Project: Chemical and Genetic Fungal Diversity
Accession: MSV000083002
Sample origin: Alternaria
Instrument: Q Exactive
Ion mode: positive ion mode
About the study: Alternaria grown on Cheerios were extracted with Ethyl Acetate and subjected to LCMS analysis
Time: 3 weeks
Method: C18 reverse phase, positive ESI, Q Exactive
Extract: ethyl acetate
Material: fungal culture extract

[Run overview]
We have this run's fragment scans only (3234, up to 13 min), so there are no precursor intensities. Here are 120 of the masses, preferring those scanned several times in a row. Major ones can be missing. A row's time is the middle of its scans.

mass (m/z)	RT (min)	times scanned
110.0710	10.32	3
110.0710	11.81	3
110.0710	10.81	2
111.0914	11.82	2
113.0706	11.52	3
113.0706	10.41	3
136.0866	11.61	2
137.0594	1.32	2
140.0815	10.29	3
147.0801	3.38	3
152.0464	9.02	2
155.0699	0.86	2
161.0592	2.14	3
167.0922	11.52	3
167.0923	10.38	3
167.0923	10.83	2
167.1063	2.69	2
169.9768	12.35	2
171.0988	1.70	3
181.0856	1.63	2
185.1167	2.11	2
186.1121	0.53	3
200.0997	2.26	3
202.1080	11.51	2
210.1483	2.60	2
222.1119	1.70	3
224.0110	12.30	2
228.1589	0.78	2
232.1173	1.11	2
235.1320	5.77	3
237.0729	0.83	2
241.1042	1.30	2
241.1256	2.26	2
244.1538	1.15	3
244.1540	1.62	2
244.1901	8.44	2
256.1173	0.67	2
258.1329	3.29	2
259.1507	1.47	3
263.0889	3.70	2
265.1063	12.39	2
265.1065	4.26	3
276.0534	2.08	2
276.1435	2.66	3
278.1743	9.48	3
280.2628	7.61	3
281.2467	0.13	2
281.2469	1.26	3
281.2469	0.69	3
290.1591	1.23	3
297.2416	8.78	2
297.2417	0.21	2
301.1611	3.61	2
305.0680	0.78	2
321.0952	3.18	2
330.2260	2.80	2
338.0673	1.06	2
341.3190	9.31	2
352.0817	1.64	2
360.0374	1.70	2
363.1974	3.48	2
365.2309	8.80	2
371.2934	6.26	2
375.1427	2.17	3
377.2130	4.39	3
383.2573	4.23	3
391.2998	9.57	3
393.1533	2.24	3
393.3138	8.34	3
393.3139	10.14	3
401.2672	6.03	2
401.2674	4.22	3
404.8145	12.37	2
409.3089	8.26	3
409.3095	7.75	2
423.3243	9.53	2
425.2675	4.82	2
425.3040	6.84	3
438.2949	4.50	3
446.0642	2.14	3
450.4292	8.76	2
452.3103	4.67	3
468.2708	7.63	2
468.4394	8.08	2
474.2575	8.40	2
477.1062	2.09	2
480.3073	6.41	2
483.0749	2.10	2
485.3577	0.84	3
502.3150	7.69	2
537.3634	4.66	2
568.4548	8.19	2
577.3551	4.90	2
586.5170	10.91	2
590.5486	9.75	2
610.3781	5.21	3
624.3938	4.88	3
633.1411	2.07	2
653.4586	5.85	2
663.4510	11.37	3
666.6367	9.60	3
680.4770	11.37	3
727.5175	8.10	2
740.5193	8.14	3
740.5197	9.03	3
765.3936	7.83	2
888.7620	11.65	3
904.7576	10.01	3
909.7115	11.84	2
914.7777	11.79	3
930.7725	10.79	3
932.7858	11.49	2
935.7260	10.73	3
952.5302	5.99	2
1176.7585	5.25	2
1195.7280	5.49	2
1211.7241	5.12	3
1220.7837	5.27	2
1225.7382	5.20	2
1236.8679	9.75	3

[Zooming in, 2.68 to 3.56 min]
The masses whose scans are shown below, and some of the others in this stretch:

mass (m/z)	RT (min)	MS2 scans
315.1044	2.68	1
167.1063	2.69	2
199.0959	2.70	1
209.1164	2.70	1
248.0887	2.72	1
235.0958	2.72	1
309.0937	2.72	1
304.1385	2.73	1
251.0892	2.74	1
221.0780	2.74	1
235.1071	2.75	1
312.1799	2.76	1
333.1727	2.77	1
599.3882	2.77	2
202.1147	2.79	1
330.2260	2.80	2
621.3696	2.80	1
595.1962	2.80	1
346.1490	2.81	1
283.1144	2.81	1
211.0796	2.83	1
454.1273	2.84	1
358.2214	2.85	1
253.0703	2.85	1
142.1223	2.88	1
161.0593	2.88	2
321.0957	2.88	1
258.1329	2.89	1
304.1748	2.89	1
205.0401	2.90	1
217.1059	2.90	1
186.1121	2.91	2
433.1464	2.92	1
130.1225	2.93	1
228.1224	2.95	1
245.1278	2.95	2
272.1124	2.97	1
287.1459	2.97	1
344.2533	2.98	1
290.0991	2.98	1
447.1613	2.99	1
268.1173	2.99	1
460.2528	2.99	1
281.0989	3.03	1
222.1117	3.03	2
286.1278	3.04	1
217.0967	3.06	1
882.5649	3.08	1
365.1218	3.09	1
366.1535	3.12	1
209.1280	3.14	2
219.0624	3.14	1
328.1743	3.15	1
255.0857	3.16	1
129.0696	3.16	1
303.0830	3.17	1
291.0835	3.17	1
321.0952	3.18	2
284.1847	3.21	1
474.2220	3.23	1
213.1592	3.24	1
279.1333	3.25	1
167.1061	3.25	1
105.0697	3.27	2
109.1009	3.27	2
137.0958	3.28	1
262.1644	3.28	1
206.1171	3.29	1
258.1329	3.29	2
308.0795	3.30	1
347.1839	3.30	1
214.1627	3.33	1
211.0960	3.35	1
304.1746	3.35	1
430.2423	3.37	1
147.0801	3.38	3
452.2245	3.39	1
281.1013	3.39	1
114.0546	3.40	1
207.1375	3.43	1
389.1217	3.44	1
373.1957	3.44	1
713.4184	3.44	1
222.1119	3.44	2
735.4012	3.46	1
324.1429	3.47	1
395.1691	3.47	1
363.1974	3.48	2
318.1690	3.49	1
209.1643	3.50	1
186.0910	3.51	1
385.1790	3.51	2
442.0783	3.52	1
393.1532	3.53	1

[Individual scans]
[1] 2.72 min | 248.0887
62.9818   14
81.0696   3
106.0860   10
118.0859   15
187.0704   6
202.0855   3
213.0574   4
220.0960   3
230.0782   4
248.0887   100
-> [M+Na]+ of C11H15NO4; best candidate, uncertain: Etilevodopa, CCOC(=O)C(N)Cc1ccc(O)c(O)c1.

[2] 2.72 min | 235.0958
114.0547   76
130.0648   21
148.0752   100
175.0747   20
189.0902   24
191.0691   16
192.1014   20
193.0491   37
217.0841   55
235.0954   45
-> Ion C13H15O4+, likely [M+H]+ of C13H14O4; structure open. Some main peaks are unassigned, so the spectrum may be mixed.

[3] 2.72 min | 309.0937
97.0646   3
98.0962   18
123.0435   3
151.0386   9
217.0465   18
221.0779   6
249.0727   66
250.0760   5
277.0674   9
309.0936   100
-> Ion C13H18NaO7+, likely [M+Na]+ of C13H18O7; structure open. (p = 0.98).
Peaks:
  97.0646: C6H9O+
  123.0435: C7H7O2+
  151.0386: C8H7O3+
  217.0465: C10H10NaO4+
  221.0779: C10H14NaO4+
  249.0727: C11H14NaO5+
  277.0674: C12H14NaO6+
  309.0936: C13H18NaO7+ (precursor)

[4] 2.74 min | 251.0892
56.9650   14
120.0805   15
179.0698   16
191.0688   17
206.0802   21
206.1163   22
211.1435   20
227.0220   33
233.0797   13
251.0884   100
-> Losses from the precursor: H2O to 233.0797, C2H4O2 to 191.0688. By mass alone: 120.0805 C8H10N+. Often a marker: 120.0805 (phenylalanine immonium); isomers are possible.

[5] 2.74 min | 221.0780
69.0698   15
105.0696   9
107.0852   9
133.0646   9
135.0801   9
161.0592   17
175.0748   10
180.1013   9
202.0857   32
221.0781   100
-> Ion C10H14NaO4+, likely [M+Na]+ of C10H14O4; structure open. Another ion of the same compound would help confirm this. (p = 0.89).
Peaks:
  69.0698: C5H9+
  105.0696: C8H9+
  107.0852: C8H11+
  133.0646: C9H9O+
  135.0801: C9H11O+
  161.0592: C10H9O2+
  221.0781: C10H14NaO4+ (precursor)

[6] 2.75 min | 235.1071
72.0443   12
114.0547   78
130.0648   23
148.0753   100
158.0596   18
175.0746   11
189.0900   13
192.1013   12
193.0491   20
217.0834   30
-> [M+H]+ of C12H14N2O3; a weak lead is N-[3-(2-formamidophenyl)-3-oxopropyl]acetamide, CC(=O)NCCC(=O)c1ccccc1NC=O or something close to it. (p = 0.51).
Peaks:
  72.0443: C3H6NO+
  114.0547: C5H8NO2+
  130.0648: C9H8N+
  148.0753: C9H10NO+
  158.0596: C10H8NO+
  175.0746: C11H11O2+
  192.1013: C11H14NO2+
Candidates for C12H14N2O3 [M+H]+, with the chance of each:
  N-[3-(2-formamidophenyl)-3-oxopropyl]acetamide, CC(=O)NCCC(=O)c1ccccc1NC=O, p=38%
  not listed, p=62%

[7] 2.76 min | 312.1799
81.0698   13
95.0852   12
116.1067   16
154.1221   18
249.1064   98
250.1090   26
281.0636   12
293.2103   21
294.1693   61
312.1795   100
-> Ion formula probably C16H26NO5+.

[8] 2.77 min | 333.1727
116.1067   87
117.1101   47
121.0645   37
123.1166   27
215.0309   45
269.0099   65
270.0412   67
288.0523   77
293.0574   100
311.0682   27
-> By mass alone: 123.1166 C9H15+, 121.0645 C8H9O+, 116.1067 C6H14NO+.

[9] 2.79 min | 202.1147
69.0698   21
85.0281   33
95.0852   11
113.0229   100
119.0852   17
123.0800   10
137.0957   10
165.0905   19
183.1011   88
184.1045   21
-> Ion C10H17O4+, likely [M+H]+ of C10H16O4; structure open. The selected precursor is its M+1 isotope peak. (p = 0.87)

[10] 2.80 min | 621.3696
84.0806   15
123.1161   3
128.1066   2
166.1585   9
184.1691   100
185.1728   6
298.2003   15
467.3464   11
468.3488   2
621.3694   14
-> By mass alone: 166.1585 C11H20N+, 84.0806 C5H10N+.

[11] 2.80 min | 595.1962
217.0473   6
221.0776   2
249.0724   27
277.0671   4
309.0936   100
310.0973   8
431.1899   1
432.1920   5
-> Comes out with scan 3, and the two masses fit one molecule, C13H18O7, as [M+Na]+ there and [2M+Na]+ here. The ion is then C26H36NaO14+.
Peaks:
  217.0473: C10H10NaO4+
  249.0724: C11H14NaO5+
  309.0936: C13H18NaO7+

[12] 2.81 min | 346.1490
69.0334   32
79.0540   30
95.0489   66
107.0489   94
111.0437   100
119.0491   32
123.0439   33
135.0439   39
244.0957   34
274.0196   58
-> The ion is C15H24NO8+. (p = 1.00).
Peaks:
  69.0334: C4H5O+
  79.0540: C6H7+
  95.0489: C6H7O+
  107.0489: C7H7O+
  111.0437: C6H7O2+
  119.0491: C8H7O+
  123.0439: C7H7O2+
  135.0439: C8H7O2+
  244.0957: C14H14NO3+

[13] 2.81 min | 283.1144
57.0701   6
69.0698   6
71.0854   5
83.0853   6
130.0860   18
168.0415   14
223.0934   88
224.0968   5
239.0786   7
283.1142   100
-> Ion C12H20NaO6+, likely [M+Na]+ of C12H20O6; structure open. (p = 0.85).
Peaks:
  57.0701: C4H9+
  69.0698: C5H9+
  71.0854: C5H11+
  83.0853: C6H11+
  223.0934: C10H16NaO4+
  283.1142: C12H20NaO6+ (precursor)

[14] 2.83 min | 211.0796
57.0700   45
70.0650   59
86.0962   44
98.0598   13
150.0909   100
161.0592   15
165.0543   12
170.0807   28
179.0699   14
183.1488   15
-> By mass alone: 57.0700 C4H9+.

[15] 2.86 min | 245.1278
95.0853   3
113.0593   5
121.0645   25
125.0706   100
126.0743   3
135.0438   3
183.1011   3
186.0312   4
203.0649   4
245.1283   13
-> Ion C14H17N2O2+, likely [M+H]+ of C14H16N2O2; structure open. (p = 0.81).
Peaks:
  113.0593: C6H9O2+
  121.0645: C8H9O+
  125.0706: C6H9N2O+
  245.1283: C14H17N2O2+ (precursor)

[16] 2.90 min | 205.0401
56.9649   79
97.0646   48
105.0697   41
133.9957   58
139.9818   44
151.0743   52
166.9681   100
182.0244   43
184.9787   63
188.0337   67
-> By mass alone: 105.0697 C8H9+.

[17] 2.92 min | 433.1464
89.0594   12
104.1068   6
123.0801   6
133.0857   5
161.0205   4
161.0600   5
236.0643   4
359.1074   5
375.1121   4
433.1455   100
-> By mass alone: 133.0857 C6H13O3+, 123.0801 C8H11O+, 104.1068 C5H14NO+, 89.0594 C4H9O2+. Often a marker: 133.0857 (polyethylene glycol unit), 104.1068 (choline), 89.0594 (polyethylene glycol unit); isomers are possible.

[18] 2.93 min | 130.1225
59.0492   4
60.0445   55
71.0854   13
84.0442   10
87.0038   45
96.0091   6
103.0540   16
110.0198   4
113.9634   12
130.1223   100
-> Ion formula probably C7H16NO+.

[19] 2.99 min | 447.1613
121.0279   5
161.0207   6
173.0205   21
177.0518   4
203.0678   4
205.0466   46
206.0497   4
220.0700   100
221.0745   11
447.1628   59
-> [M+Na]+ of C21H28O9; a weak lead is COc1cc(C(O)C(CO)Oc2c(OC)cc(C(C)O)cc2OC)cc(OC)c1O or something close to it. (p = 0.50).
Peaks:
  121.0279: C7H5O2+
  161.0207: C7H6NaO3+
  173.0205: C8H6NaO3+
  205.0466: C9H10NaO4+
  220.0700: C10H13NaO4+•
  447.1628: C21H28NaO9+ (precursor)
Candidates for C21H28O9 [M+Na]+, with the chance of each:
  COc1cc(C(O)C(CO)Oc2c(OC)cc(C(C)O)cc2OC)cc(OC)c1O, p=35%
  not listed, p=65%

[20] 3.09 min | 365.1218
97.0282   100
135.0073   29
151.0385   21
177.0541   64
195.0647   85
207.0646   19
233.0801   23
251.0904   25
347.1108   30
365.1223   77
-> Ion formula probably C18H21O8+. (p = 0.86).
Peaks:
  97.0282: C5H5O2+
  151.0385: C8H7O3+
  177.0541: C10H9O3+
  195.0647: C10H11O4+
  207.0646: C11H11O4+
  233.0801: C13H13O4+
  251.0904: C13H15O5+
  347.1108: C18H19O7+
  365.1223: C18H21O8+ (precursor)

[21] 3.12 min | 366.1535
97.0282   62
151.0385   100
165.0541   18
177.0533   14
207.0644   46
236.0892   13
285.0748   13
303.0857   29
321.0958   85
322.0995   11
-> Ion C18H24NO7+, likely [M+NH4]+ of C18H20O7; structure open. (p = 0.97).
Peaks:
  97.0282: C5H5O2+
  151.0385: C8H7O3+
  165.0541: C9H9O3+
  177.0533: C10H9O3+
  207.0644: C11H11O4+
  285.0748: C16H13O5+
  303.0857: C16H15O6+
  321.0958: C16H17O7+

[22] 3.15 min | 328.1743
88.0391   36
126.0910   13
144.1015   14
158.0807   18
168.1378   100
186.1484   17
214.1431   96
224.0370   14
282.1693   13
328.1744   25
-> Ion C16H26NO6+, likely [M+H]+ of C16H25NO6; structure open. (p = 0.96).
Peaks:
  88.0391: C3H6NO2+
  126.0910: C7H12NO+
  144.1015: C7H14NO2+
  158.0807: C7H12NO3+
  168.1378: C10H18NO+
  186.1484: C10H20NO2+
  214.1431: C11H20NO3+
  282.1693: C15H24NO4+
  328.1744: C16H26NO6+ (precursor)

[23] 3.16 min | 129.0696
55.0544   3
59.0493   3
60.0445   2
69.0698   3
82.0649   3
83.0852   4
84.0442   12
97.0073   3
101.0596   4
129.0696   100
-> By mass alone: 55.0544 C4H7+.

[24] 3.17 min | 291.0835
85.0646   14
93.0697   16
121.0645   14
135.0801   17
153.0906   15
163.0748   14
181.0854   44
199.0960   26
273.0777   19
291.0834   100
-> Ion formula probably C13H16NaO6+. Another ion of the same compound would help confirm this. (p = 0.90).
Peaks:
  85.0646: C5H9O+
  93.0697: C7H9+
  121.0645: C8H9O+
  135.0801: C9H11O+
  153.0906: C9H13O2+
  163.0748: C10H11O2+
  181.0854: C10H13O3+
  199.0960: C10H15O4+
  291.0834: C13H16NaO6+ (precursor)

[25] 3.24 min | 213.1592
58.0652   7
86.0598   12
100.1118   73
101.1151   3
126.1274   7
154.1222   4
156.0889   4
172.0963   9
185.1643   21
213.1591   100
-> Ion C11H21N2O2+, likely [M+H]+ of C11H20N2O2; structure open. (p = 0.97). Class: Carboxylic acids and derivatives.
Peaks:
  58.0652: C3H8N+
  86.0598: C4H8NO+
  100.1118: C6H14N+
  126.1274: C8H16N+
  154.1222: C9H16NO+
  185.1643: C10H21N2O+
  213.1591: C11H21N2O2+ (precursor)

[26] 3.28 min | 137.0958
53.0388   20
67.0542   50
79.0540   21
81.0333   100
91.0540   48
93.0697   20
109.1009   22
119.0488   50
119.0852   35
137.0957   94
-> The ion is C9H13O+. (p = 1.00).
Peaks:
  53.0388: C4H5+
  67.0542: C5H7+
  79.0540: C6H7+
  81.0333: C5H5O+
  91.0540: C7H7+
  93.0697: C7H9+
  109.1009: C8H13+
  119.0852: C9H11+
  137.0957: C9H13O+ (precursor)

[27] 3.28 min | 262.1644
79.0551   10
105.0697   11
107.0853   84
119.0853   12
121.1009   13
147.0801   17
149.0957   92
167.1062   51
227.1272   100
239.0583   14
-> Ion C12H24NO5+, likely [M+NH4]+ of C12H20O5; structure open. (p = 0.97).
Peaks:
  105.0697: C8H9+
  107.0853: C8H11+
  119.0853: C9H11+
  121.1009: C9H13+
  147.0801: C10H11O+
  149.0957: C10H13O+
  167.1062: C10H15O2+
  227.1272: C12H19O4+

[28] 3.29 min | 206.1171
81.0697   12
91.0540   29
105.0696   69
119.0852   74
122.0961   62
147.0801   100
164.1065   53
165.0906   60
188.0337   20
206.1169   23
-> The ion is C12H16NO2+. (p = 0.93).
Peaks:
  81.0697: C6H9+
  91.0540: C7H7+
  105.0696: C8H9+
  119.0852: C9H11+
  122.0961: C8H12N+
  147.0801: C10H11O+
  164.1065: C10H14NO+
  165.0906: C10H13O2+
  206.1169: C12H16NO2+ (precursor)

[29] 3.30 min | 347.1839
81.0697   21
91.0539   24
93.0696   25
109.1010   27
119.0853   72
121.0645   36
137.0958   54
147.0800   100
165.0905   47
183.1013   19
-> Ion formula probably C20H27O5+. (p = 0.76).
Peaks:
  81.0697: C6H9+
  91.0539: C7H7+
  93.0696: C7H9+
  109.1010: C8H13+
  119.0853: C9H11+
  121.0645: C8H9O+
  137.0958: C9H13O+
  147.0800: C10H11O+
  165.0905: C10H13O2+
  183.1013: C10H15O3+

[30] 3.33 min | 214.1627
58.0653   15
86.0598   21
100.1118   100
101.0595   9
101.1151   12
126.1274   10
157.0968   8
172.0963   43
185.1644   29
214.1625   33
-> Ion C11H21N2O2+, likely [M+H]+ of C11H20N2O2; structure open. The selected precursor is its M+1 isotope peak. (p = 0.90)

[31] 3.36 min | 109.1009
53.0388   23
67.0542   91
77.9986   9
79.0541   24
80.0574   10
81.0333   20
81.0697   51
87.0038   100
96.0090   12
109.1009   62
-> The ion is C8H13+. (p = 1.00).
Peaks:
  53.0388: C4H5+
  67.0542: C5H7+
  79.0541: C6H7+
  81.0697: C6H9+
  109.1009: C8H13+ (precursor)

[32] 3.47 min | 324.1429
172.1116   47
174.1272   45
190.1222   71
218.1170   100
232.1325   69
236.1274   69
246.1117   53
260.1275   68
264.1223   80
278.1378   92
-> Ion C16H22NO6+, likely [M+H]+ of C16H21NO6; structure open. (p = 0.88).
Peaks:
  172.1116: C12H14N+
  174.1272: C12H16N+
  190.1222: C12H16NO+
  218.1170: C13H16NO2+
  232.1325: C14H18NO2+
  236.1274: C13H18NO3+
  246.1117: C14H16NO3+
  260.1275: C15H18NO3+
  264.1223: C14H18NO4+
  278.1378: C15H20NO4+

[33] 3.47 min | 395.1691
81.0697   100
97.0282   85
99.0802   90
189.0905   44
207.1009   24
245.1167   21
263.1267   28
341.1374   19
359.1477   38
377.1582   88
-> Ion C20H27O8+, likely [M+H]+ of C20H26O8; structure open. (p = 0.93).
Peaks:
  81.0697: C6H9+
  97.0282: C5H5O2+
  99.0802: C6H11O+
  189.0905: C12H13O2+
  207.1009: C12H15O3+
  245.1167: C15H17O3+
  263.1267: C15H19O4+
  341.1374: C20H21O5+
  359.1477: C20H23O6+
  377.1582: C20H25O7+

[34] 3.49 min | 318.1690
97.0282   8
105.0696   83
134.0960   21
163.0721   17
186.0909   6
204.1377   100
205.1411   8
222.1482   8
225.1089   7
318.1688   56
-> The ion is C18H24NO4+. (p = 1.00).
Peaks:
  97.0282: C5H5O2+
  105.0696: C8H9+
  134.0960: C9H12N+
  186.0909: C12H12NO+
  204.1377: C13H18NO+
  222.1482: C13H20NO2+
  318.1688: C18H24NO4+ (precursor)

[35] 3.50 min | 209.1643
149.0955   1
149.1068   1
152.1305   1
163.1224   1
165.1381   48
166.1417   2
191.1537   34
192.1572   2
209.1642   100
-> Ion C12H21N2O+, likely [M+H]+ of C12H20N2O; structure open. (p = 0.92).
Peaks:
  165.1381: C10H17N2+
  191.1537: C12H19N2+
  209.1642: C12H21N2O+ (precursor)

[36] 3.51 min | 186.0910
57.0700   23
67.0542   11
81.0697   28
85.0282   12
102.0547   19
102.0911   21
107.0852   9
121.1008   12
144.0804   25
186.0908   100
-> The ion is C12H12NO+.

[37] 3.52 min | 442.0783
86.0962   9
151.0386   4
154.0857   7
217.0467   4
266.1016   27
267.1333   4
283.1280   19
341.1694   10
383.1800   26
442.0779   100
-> By mass alone: 154.0857 C8H12NO2+, 86.0962 C5H12N+. Often a marker: 86.0962 (leucine or isoleucine immonium); isomers are possible.

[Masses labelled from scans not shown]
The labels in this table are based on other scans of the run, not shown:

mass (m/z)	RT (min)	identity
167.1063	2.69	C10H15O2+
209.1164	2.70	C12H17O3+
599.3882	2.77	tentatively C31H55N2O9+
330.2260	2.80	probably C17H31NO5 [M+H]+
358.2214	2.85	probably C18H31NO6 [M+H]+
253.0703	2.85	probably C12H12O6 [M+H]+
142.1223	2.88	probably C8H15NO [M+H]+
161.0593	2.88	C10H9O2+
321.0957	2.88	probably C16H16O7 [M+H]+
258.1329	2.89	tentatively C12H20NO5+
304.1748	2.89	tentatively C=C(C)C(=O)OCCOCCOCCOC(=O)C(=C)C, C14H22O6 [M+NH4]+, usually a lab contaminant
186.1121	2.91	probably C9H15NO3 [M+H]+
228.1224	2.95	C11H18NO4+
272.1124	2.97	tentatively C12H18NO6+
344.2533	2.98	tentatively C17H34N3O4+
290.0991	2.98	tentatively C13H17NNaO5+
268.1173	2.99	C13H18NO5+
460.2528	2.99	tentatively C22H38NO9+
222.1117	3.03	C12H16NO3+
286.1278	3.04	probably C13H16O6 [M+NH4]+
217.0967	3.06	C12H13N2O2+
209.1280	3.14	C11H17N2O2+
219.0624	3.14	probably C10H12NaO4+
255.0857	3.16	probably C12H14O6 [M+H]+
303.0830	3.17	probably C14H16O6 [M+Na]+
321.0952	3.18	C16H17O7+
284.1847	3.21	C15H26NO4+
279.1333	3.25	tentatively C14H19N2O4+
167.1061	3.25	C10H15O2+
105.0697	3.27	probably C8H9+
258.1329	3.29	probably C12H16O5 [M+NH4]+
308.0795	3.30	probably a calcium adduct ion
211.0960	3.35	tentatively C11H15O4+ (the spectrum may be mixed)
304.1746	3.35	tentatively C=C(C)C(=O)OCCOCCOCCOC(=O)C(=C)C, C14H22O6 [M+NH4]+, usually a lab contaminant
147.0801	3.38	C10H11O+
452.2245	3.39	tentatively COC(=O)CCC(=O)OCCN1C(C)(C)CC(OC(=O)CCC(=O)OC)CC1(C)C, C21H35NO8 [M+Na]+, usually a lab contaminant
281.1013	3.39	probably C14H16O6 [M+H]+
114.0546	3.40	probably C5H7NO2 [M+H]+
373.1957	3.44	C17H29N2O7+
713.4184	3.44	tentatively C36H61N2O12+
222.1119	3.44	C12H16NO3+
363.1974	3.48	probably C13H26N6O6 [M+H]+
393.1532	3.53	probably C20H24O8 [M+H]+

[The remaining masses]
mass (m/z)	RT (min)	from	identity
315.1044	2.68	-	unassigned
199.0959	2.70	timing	probably [M+H]+ of the molecule that gives 221.0780 (C10H14O4)
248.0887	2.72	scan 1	tentatively Etilevodopa, C11H15NO4 [M+Na]+
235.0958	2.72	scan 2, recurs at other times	probably C13H14O4 [M+H]+ (the spectrum may be mixed) (perhaps background, or a peak's tail)
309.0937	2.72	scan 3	probably C13H18O7 [M+Na]+
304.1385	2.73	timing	probably [M+NH4]+ of the molecule that gives 309.0937 (C13H18O7)
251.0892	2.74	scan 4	unassigned
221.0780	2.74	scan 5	probably C10H14O4 [M+Na]+
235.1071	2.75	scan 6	tentatively N-[3-(2-formamidophenyl)-3-oxopropyl]acetamide or an isomer, C12H14N2O3 [M+H]+
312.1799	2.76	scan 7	tentatively C16H26NO5+
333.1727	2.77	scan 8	unassigned
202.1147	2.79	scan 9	perhaps an isotope peak of C10H17O4+
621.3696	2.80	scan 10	unassigned
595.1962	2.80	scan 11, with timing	probably [2M+Na]+ of the molecule that gives 309.0937 (C13H18O7)
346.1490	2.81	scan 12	C15H24NO8+
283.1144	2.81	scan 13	probably C12H20O6 [M+Na]+
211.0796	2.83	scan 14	unassigned
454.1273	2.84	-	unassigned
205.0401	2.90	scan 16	unassigned
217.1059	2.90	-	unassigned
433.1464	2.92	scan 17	unassigned
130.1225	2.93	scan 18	tentatively C7H16NO+
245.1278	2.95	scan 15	probably C14H16N2O2 [M+H]+
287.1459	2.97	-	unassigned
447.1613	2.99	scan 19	tentatively COc1cc(C(O)C(CO)Oc2c(OC)cc(C(C)O)cc2OC)cc(OC)c1O or an isomer, C21H28O9 [M+Na]+
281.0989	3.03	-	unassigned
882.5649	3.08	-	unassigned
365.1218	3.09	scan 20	tentatively C18H21O8+
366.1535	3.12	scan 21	probably C18H20O7 [M+NH4]+
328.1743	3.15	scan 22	probably C16H25NO6 [M+H]+
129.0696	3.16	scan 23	unassigned
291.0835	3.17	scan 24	tentatively C13H16NaO6+
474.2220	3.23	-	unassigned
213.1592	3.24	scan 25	probably C11H20N2O2 [M+H]+
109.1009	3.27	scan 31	C8H13+
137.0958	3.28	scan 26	C9H13O+
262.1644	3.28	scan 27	probably C12H20O5 [M+NH4]+
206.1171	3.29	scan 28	C12H16NO2+
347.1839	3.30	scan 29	tentatively C20H27O5+
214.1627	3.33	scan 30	perhaps an isotope peak of C11H21N2O2+
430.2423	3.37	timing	probably [M+H]+ of the molecule that gives 452.2245 (C21H35NO8), usually a lab contaminant
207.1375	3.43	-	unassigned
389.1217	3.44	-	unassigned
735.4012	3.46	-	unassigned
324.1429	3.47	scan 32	probably C16H21NO6 [M+H]+
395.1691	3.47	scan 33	probably C20H26O8 [M+H]+
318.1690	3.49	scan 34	C18H24NO4+
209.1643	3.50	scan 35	probably C12H20N2O [M+H]+
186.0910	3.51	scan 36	probably C12H12NO+
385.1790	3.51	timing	probably [M+Na]+ of the molecule that gives 363.1974 (C13H26N6O6)
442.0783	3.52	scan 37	unassigned

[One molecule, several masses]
- At 2.72 min, 3 masses probably come from one molecule, C13H18O7: 309.0937 [M+Na]+, 304.1385 [M+NH4]+ and 595.1962 [2M+Na]+.
- At 2.74 min, 2 masses probably come from one molecule, C10H14O4: 221.0780 [M+Na]+ and 199.0959 [M+H]+.
- At 3.39 min, 2 masses probably come from one molecule, tentatively COC(=O)CCC(=O)OCCN1C(C)(C)CC(OC(=O)CCC(=O)OC)CC1(C)C (C21H35NO8), usually a lab contaminant: 452.2245 [M+Na]+ and 430.2423 [M+H]+.
- At 3.48 min, 2 masses probably come from one molecule, C13H26N6O6: 363.1974 [M+H]+ and 385.1790 [M+Na]+.